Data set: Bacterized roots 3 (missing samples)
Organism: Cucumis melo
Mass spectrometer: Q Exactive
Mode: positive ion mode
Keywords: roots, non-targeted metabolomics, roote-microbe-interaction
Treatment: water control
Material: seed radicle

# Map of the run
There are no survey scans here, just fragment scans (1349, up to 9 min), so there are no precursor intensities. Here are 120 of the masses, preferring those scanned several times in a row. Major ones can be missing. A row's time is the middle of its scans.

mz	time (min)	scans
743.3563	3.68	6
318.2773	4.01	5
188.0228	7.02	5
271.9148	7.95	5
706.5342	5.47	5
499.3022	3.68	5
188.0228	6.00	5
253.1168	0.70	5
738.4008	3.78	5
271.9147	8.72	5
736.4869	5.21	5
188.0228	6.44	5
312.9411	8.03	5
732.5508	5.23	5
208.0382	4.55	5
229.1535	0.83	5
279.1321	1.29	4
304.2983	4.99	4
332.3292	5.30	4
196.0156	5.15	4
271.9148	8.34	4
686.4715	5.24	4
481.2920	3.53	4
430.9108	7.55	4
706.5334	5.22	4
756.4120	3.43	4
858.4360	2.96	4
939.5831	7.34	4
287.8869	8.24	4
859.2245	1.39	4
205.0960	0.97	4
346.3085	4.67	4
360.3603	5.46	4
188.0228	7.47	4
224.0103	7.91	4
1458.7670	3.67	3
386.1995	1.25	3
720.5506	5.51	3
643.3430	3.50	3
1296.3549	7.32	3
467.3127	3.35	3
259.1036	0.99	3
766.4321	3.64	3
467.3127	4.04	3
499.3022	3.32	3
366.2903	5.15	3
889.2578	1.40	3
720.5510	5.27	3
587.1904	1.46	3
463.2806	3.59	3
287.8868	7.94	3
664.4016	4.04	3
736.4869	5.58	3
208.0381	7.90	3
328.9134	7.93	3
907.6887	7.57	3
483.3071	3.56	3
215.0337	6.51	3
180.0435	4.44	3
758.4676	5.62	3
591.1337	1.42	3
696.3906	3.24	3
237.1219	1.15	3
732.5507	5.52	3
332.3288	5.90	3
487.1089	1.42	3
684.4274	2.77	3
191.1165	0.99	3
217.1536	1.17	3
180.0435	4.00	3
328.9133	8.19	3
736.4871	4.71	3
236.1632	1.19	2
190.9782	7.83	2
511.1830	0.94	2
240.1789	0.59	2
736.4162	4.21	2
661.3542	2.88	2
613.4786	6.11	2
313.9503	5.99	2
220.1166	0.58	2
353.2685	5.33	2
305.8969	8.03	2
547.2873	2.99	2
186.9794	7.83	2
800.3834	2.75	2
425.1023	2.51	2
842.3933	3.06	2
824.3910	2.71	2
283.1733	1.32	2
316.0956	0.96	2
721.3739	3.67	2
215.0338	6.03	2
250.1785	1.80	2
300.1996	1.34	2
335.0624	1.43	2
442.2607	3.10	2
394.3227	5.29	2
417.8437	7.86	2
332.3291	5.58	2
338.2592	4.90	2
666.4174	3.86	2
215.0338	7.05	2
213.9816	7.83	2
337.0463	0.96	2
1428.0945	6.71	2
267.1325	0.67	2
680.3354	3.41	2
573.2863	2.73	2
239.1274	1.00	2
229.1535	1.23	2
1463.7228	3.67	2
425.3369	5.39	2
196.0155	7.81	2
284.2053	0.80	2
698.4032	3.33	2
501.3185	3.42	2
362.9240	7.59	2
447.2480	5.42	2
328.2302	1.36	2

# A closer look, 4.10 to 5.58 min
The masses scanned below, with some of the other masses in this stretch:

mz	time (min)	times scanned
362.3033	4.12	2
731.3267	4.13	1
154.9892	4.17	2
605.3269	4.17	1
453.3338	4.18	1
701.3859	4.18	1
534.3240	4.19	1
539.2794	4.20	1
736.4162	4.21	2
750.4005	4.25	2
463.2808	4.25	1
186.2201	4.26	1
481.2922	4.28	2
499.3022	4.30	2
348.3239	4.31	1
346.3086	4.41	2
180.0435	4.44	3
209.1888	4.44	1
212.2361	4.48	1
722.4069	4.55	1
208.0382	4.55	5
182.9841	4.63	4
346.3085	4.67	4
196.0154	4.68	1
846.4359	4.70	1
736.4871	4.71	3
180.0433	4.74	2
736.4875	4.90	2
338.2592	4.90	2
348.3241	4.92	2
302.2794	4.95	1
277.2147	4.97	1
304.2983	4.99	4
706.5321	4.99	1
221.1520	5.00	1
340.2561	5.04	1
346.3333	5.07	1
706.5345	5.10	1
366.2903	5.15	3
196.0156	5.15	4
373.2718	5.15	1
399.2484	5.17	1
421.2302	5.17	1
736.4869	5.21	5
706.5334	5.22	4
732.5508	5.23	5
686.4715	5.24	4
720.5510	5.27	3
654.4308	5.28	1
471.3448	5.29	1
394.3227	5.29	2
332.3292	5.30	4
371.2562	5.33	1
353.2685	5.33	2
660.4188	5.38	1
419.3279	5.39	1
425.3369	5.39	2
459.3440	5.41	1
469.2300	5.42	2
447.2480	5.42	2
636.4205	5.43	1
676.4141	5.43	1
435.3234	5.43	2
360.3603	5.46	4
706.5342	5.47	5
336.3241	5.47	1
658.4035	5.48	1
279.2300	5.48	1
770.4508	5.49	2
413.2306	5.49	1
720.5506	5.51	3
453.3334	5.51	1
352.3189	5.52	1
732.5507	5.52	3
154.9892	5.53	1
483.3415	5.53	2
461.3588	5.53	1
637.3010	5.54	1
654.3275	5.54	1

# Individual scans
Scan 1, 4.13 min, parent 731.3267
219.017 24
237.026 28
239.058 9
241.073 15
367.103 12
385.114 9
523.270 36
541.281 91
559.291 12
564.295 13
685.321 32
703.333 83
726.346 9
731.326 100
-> Precursor loses CO to 703.333, CH2O2 to 685.321. No confident formula. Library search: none.

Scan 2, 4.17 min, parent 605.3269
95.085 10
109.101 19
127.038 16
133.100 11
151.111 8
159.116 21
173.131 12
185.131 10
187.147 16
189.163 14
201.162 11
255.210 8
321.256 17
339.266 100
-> By mass alone: 173.131 C13H17+, 159.116 C12H15+, 151.111 C10H15O+, 133.100 C10H13+, 127.038 C6H7O3+, 109.101 C8H13+, 95.085 C7H11+. Ranked ion formulas (unconfirmed): C33H49O10+, score 0.27; C31H50NaO10+, score 0.08. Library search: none.

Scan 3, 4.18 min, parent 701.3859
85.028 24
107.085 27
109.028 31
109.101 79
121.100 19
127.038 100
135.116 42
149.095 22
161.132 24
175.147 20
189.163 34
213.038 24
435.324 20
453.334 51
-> Ion formula probably C39H57O11+. (p = 0.87).
Assigned peaks:
- 453.334 C30H45O3+
- 435.324 C30H43O2+
- 213.038 C9H9O6+
- 189.163 C14H21+
- 175.147 C13H19+
- 161.132 C12H17+
- 149.095 C10H13O+
- 135.116 C10H15+
- 127.038 C6H7O3+
- 121.100 C9H13+
- 109.101 C8H13+
- 109.028 C6H5O2+
- 107.085 C8H11+
- 85.028 C4H5O2+

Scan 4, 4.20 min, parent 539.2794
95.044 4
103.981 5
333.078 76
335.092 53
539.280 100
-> Ion formula probably C26H44NaO10+. (p = 0.88). Class: Prenol lipids.
Assigned peaks:
- 539.280 C26H44NaO10+ (precursor)
- 335.092 C11H20NaO10+
- 333.078 C11H18NaO10+

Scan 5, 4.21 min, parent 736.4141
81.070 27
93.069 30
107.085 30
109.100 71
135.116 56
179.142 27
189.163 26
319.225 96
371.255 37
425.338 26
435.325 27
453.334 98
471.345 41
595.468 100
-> By mass alone: 135.116 C10H15+, 109.100 C8H13+, 107.085 C8H11+, 93.069 C7H9+, 81.070 C6H9+. No confident formula. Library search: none.

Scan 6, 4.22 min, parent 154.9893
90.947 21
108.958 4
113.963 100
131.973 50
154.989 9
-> Reads as inorganic or metal-containing ion. (p = 0.80)

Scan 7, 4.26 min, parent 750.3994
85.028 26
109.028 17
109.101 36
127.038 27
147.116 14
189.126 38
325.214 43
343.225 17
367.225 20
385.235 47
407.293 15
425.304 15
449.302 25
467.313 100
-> C39H60NO13+; most likely C39H56O13 as [M+NH4]+. No structure assigned. (p = 0.81).
Structure candidates for C39H56O13 [M+NH4]+, most likely first:
- CC(C)=CC1CC(C)(O)C2C(CC3(C)C4CC=C5C(CC(OC6OC(COC(=O)CC(=O)O)C(O)C(O)C6O)C(=O)C5(C)C)C4(C)C(=O)CC23C)O1 (in silico), p=17%
- other, p=83%
Assigned peaks:
- 467.313 C30H43O4+
- 449.302 C30H41O3+
- 425.304 C28H41O3+
- 407.293 C28H39O2+
- 385.235 C24H33O4+
- 367.225 C24H31O3+
- 343.225 C22H31O3+
- 325.214 C22H29O2+
- 189.126 C13H17O+
- 147.116 C11H15+
- 127.038 C6H7O3+
- 109.101 C8H13+
- 109.028 C6H5O2+
- 85.028 C4H5O2+

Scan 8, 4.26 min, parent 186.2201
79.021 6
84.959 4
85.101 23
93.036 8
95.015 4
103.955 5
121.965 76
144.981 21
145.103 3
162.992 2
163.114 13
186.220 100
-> The ion is C12H28N+.

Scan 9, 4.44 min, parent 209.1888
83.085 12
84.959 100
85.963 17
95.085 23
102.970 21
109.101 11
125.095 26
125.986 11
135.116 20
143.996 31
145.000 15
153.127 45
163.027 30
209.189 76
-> The ion is C14H25O+. Some main peaks are unassigned, so the spectrum may be mixed.

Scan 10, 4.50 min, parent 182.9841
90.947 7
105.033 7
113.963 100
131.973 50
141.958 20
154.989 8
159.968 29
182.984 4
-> Reads as inorganic or metal-containing ion. (p = 0.80)

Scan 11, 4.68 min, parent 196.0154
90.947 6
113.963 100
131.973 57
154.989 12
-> Reads as inorganic or metal-containing ion. (p = 0.80)

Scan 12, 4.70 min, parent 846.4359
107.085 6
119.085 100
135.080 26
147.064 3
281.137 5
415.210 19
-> By mass alone: 135.080 C9H11O+, 119.085 C9H11+, 107.085 C8H11+. No confident formula. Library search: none.

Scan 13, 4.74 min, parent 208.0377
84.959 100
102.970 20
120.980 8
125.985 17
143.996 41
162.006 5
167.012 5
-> Likely calcium adduct ion: CaC7H10N3O2+. (p = 0.80)

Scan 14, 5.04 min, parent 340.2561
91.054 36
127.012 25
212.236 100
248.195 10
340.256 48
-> By mass alone: 91.054 C7H7+. Commonly read as 91.054 (benzyl or tropylium), though other structures fit. Ranked ion formulas (unconfirmed): C18H34N3O3+, score 0.10. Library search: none.

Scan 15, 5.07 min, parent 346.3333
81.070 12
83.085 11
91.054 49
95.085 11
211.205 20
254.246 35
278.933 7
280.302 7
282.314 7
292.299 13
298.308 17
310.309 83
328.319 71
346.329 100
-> By mass alone: 95.085 C7H11+, 91.054 C7H7+, 83.085 C6H11+, 81.070 C6H9+. Commonly read as 91.054 (benzyl or tropylium), though other structures fit. No confident formula. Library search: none.

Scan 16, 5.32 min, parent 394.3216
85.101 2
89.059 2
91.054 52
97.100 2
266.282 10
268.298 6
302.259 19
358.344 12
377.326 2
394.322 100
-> Ion formula probably C25H45ClN+. (p = 0.60). Class: Benzene and substituted derivatives.
Assigned peaks:
- 394.322 C25H45ClN+ (precursor)
- 358.344 C25H44N+ (HCl lost)
- 302.259 C18H37ClN+ (C7H8 lost)
- 268.298 C18H38N+
- 266.282 C18H36N+
- 91.054 C7H7+
- 85.101 C6H13+

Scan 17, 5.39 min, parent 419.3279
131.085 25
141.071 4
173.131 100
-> C30H43O+; most likely C30H42O as [M+H]+. No structure assigned. (p = 0.71).
Structure candidates for C30H42O [M+H]+, most likely first:
- CC=C(C)c1ccc(C(C)(CC)COCC(C)(CC)c2ccc(C(C)=CC)cc2)cc1, p=35%
- CC1=C(C=CC2=CC=C(C=O)C(C)(C=CC3=C(C)CCCC3(C)C)C2)C(C)(C)CCC1, p=12%
- other, p=53%
Assigned peaks:
- 173.131 C13H17+
- 131.085 C10H11+

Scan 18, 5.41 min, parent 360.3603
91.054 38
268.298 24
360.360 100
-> [M]+ of C25H46N: Cetalkonium, CCCCCCCCCCCCCCCC[N+](C)(C)Cc1ccccc1, or an isomer much like it. (p = 0.95). Class: Benzene and substituted derivatives.
Assigned peaks:
- 360.360 C25H46N+ (precursor)
- 268.298 C18H38N+ (C7H8 lost)
- 91.054 C7H7+

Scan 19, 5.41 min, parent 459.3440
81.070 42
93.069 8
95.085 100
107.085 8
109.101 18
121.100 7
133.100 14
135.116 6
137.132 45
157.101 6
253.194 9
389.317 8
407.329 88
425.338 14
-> The ion is C29H47O4+. (p = 0.99). Class: Steroids and steroid derivatives.
Assigned peaks:
- 253.194 C19H25+
- 157.101 C12H13+
- 137.132 C10H17+
- 135.116 C10H15+
- 133.100 C10H13+
- 121.100 C9H13+
- 109.101 C8H13+
- 107.085 C8H11+
- 95.085 C7H11+
- 93.069 C7H9+
- 81.070 C6H9+

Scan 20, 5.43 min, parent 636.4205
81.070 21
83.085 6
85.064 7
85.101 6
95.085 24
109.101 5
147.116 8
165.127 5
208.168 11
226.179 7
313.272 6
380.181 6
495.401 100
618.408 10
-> A weak lead: PE 27:1;O, C32H62NO9P, [M+H]+. (p = 0.71).
Assigned peaks:
- 618.408 C32H61NO8P+ (H2O lost)
- 495.401 C30H55O5+
- 380.181 C16H31NO7P+
- 313.272 C19H37O3+
- 226.179 C13H24NO2+
- 208.168 C13H22NO+
- 165.127 C11H17O+
- 147.116 C11H15+
- 109.101 C8H13+
- 95.085 C7H11+
- 85.101 C6H13+
- 85.064 C5H9O+
- 83.085 C6H11+
- 81.070 C6H9+

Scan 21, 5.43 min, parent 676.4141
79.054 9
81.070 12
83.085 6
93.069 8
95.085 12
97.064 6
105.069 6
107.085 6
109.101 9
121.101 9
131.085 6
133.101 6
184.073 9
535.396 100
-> The ion is C34H63NO10P+. (p = 0.90).
Assigned peaks:
- 535.396 C32H55O6+
- 184.073 C5H15NO4P+
- 133.101 C10H13+
- 131.085 C10H11+
- 121.101 C9H13+
- 109.101 C8H13+
- 107.085 C8H11+
- 105.069 C8H9+
- 97.064 C6H9O+
- 95.085 C7H11+
- 93.069 C7H9+
- 83.085 C6H11+
- 81.070 C6H9+
- 79.054 C6H7+

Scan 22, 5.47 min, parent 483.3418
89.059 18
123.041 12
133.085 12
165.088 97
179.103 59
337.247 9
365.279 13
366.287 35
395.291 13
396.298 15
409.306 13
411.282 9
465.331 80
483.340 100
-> The ion is C29H48NaO4+. (p = 0.96). Class: Steroids and steroid derivatives. Another ion of the same compound would help confirm this.
Assigned peaks:
- 483.340 C29H48NaO4+ (precursor)
- 465.331 C29H46NaO3+ (H2O lost)
- 396.298 C25H41NaO2+•
- 366.287 C24H39NaO+•
- 365.279 C24H38NaO+
- 337.247 C22H34NaO+
- 179.103 C9H16NaO2+
- 165.088 C8H14NaO2+
- 123.041 C5H8NaO2+

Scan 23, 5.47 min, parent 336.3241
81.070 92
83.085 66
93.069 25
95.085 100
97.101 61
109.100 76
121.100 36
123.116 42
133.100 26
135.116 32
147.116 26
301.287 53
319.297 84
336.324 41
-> C22H42NO+; most likely C22H41NO as [M+H]+. No structure assigned. (p = 0.95).
Assigned peaks:
- 336.324 C22H42NO+ (precursor)
- 319.297 C22H39O+ (NH3 lost)
- 301.287 C22H37+ (H2O + NH3 lost)
- 147.116 C11H15+
- 135.116 C10H15+
- 133.100 C10H13+
- 123.116 C9H15+
- 121.100 C9H13+
- 109.100 C8H13+
- 97.101 C7H13+
- 95.085 C7H11+
- 93.069 C7H9+
- 83.085 C6H11+
- 81.070 C6H9+

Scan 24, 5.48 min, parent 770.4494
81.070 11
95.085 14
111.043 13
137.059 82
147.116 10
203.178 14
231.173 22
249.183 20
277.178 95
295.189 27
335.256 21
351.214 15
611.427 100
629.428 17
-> By mass alone: 147.116 C11H15+, 111.043 C6H7O2+, 95.085 C7H11+, 81.070 C6H9+. No confident formula. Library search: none.

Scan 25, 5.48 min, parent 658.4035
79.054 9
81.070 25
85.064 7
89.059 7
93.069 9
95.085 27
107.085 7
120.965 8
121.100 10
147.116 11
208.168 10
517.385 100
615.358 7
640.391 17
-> Appears at about the same time as scan 20, and the two masses fit one molecule, C32H62NO9P, as [M+H]+ there and [M+Na]+ here. A weak lead: PE 27:1;O, C32H62NO9P, [M+Na]+. Another ion of the same compound would help confirm this. (p = 0.59).
Assigned peaks:
- 640.391 C32H60NNaO8P+ (H2O lost)
- 615.358 C30H57NaO9P+ (C2H5N lost)
- 517.385 C30H54NaO5+
- 208.168 C13H22NO+
- 147.116 C11H15+
- 121.100 C9H13+
- 107.085 C8H11+
- 95.085 C7H11+
- 93.069 C7H9+
- 85.064 C5H9O+
- 81.070 C6H9+
- 79.054 C6H7+

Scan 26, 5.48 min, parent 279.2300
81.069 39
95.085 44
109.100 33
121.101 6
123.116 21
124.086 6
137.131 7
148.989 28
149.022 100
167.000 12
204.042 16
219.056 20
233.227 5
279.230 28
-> The ion is C18H31O2+. This scan alone may not settle the call.

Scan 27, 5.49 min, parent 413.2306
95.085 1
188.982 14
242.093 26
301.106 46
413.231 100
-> C20H38NaO5S+; most likely C20H38O5S as [M+Na]+. No structure assigned. (p = 0.73).
Structure candidates for C20H38O5S [M+Na]+, most likely first:
- CCCCC(CC)COC(=O)CS(=O)CC(=O)OCC(CC)CCCC (in silico), p=11%
- other, p=89%
Assigned peaks:
- 413.231 C20H38NaO5S+ (precursor)
- 301.106 C12H22NaO5S+
- 188.982 C4H6NaO5S+

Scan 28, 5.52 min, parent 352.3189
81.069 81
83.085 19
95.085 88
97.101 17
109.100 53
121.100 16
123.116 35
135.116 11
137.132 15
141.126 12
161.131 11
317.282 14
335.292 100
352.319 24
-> A weak lead: FA 22:3, C22H38O2, [M+NH4]+. (p = 0.55).
Assigned peaks:
- 352.319 C22H42NO2+ (precursor)
- 335.292 C22H39O2+ (NH3 lost)
- 317.282 C22H37O+ (H2O + NH3 lost)
- 161.131 C12H17+
- 141.126 C9H17O+
- 137.132 C10H17+
- 135.116 C10H15+
- 123.116 C9H15+
- 121.100 C9H13+
- 109.100 C8H13+
- 97.101 C7H13+
- 95.085 C7H11+
- 83.085 C6H11+
- 81.069 C6H9+

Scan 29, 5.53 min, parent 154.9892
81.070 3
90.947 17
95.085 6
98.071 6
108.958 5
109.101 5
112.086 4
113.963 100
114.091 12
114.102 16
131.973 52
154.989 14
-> Likely iron adduct ion: FeC4H7N2O+. (p = 0.92)

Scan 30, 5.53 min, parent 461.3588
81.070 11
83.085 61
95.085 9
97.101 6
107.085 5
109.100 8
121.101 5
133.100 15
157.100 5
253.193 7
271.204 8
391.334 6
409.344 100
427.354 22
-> The ion is C29H49O4+.

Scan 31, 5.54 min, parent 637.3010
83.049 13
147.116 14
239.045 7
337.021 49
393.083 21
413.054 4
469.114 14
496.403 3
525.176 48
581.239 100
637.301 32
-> Ion formula probably C33H51O8P2+. (p = 0.77). Class: Organic phosphoric acids and derivatives.
Assigned peaks:
- 637.301 C33H51O8P2+ (precursor)
- 581.239 C29H43O8P2+ (C4H8 lost)
- 525.176 C25H35O8P2+
- 469.114 C21H27O8P2+
- 393.083 C15H23O8P2+
- 337.021 C11H15O8P2+
- 239.045 C11H12O4P+
- 147.116 C11H15+
- 83.049 C5H7O+

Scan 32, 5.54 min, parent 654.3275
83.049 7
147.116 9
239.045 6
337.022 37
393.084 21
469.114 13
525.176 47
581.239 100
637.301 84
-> [M+NH4]+ of C33H50O8P2; best candidate, uncertain: CC(C)(C)c1ccc(OP2(=O)OCC3(CO2)COP(=O)(Oc2ccc(C(C)(C)C)cc2C(C)(C)C)OC3)c(C(C)(C)C)c1. (p = 0.66). Class: Organic phosphoric acids and derivatives.
Structure candidates for C33H50O8P2 [M+NH4]+, most likely first:
- CC(C)(C)c1ccc(OP2(=O)OCC3(CO2)COP(=O)(Oc2ccc(C(C)(C)C)cc2C(C)(C)C)OC3)c(C(C)(C)C)c1, p=66%
- other, p=34%
Assigned peaks:
- 637.301 C33H51O8P2+ (NH3 lost)
- 581.239 C29H43O8P2+ (C4H11N lost)
- 525.176 C25H35O8P2+
- 469.114 C21H27O8P2+
- 393.084 C15H23O8P2+
- 337.022 C11H15O8P2+
- 239.045 C11H12O4P+
- 147.116 C11H15+
- 83.049 C5H7O+

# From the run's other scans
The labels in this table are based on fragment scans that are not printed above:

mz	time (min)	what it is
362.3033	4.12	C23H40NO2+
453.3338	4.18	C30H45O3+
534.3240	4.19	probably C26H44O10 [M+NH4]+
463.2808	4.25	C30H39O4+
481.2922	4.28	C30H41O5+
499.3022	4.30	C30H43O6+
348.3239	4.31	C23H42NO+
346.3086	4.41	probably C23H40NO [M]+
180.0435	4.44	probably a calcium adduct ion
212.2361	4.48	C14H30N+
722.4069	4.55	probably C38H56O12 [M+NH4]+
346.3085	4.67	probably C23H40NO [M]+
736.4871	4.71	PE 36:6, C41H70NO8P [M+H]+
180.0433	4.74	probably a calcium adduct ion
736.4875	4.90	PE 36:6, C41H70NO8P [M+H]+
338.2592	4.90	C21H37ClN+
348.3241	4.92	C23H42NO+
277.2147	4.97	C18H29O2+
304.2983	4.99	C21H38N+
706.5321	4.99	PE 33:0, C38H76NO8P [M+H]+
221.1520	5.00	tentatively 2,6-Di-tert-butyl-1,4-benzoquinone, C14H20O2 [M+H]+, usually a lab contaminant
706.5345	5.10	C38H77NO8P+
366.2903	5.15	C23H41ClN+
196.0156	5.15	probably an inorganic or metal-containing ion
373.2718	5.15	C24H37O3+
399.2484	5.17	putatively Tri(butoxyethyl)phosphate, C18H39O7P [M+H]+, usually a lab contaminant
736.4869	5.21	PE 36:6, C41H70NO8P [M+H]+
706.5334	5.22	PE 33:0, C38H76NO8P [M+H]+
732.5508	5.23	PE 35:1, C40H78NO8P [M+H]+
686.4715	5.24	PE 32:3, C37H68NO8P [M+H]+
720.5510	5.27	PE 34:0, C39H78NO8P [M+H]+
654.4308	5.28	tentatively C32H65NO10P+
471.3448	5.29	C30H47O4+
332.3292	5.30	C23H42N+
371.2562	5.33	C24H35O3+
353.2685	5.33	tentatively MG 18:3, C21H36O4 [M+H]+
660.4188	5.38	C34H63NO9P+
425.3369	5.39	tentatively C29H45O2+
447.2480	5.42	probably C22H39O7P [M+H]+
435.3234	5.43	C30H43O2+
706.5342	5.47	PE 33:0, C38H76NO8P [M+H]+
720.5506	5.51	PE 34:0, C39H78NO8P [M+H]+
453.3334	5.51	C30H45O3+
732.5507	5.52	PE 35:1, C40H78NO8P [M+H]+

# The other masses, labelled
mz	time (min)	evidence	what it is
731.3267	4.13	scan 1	unlabelled
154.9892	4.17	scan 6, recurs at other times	probably an inorganic or metal-containing ion (perhaps background, or a peak's tail)
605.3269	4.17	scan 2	unlabelled
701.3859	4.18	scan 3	tentatively C39H57O11+
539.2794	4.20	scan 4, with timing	probably [M+Na]+ of the molecule that gives 534.3240 (C26H44O10)
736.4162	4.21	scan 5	unlabelled
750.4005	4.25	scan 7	probably C39H56O13 [M+NH4]+
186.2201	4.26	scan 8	probably C12H28N+
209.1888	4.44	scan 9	probably C14H25O+ (the spectrum may be mixed)
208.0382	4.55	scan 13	probably a calcium adduct ion
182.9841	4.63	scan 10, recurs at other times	probably an inorganic or metal-containing ion (perhaps background, or a peak's tail)
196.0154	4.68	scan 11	probably an inorganic or metal-containing ion
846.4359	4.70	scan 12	unlabelled
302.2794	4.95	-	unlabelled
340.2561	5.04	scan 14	unlabelled
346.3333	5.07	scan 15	unlabelled
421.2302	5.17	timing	probably [M+Na]+ of the molecule that gives 399.2484 (putatively Tri(butoxyethyl)phosphate), usually a lab contaminant
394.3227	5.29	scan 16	tentatively C25H45ClN+
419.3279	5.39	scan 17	probably C30H42O [M+H]+
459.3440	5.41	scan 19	C29H47O4+
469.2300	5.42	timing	probably [M+Na]+ of the molecule that gives 447.2480 (C22H39O7P)
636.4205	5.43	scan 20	tentatively PE 27:1;O, C32H62NO9P [M+H]+
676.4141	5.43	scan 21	C34H63NO10P+
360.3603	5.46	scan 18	Cetalkonium or an isomer, C25H46N [M]+, usually a lab contaminant
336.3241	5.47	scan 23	probably C22H41NO [M+H]+
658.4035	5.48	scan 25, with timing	probably [M+Na]+ of the molecule that gives 636.4205 (tentatively PE 27:1;O)
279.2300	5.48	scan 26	probably C18H31O2+
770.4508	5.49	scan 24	unlabelled
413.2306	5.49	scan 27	probably C20H38O5S [M+Na]+
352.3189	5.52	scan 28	tentatively FA 22:3, C22H38O2 [M+NH4]+
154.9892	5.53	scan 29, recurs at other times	probably an iron adduct ion (perhaps background, or a peak's tail)
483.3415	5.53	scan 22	probably C29H48NaO4+
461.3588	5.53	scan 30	probably C29H49O4+
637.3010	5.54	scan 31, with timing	probably [M+H]+ of the molecule that gives 654.3275 (C33H50O8P2), usually a lab contaminant
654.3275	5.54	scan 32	tentatively CC(C)(C)c1ccc(OP2(=O)OCC3(CO2)COP(=O)(Oc2ccc(C(C)(C)C)cc2C(C)(C)C)OC3)c(C(C)(C)C)c1, C33H50O8P2 [M+NH4]+, usually a lab contaminant

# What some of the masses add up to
- At 4.19 min, 2 masses probably come from one molecule, C26H44O10: 534.3240 [M+NH4]+ and 539.2794 [M+Na]+.
- At 5.17 min, 2 masses probably come from one molecule, putatively Tri(butoxyethyl)phosphate (C18H39O7P), usually a lab contaminant: 399.2484 [M+H]+ and 421.2302 [M+Na]+.
- At 5.42 min, 2 masses probably come from one molecule, C22H39O7P: 447.2480 [M+H]+ and 469.2300 [M+Na]+.
- At 5.43 min, 2 masses probably come from one molecule, tentatively PE 27:1;O (C32H62NO9P): 636.4205 [M+H]+ and 658.4035 [M+Na]+.
- At 5.54 min, 2 masses probably come from one molecule, tentatively CC(C)(C)c1ccc(OP2(=O)OCC3(CO2)COP(=O)(Oc2ccc(C(C)(C)C)cc2C(C)(C)C)OC3)c(C(C)(C)C)c1 (C33H50O8P2), usually a lab contaminant: 654.3275 [M+NH4]+ and 637.3010 [M+H]+.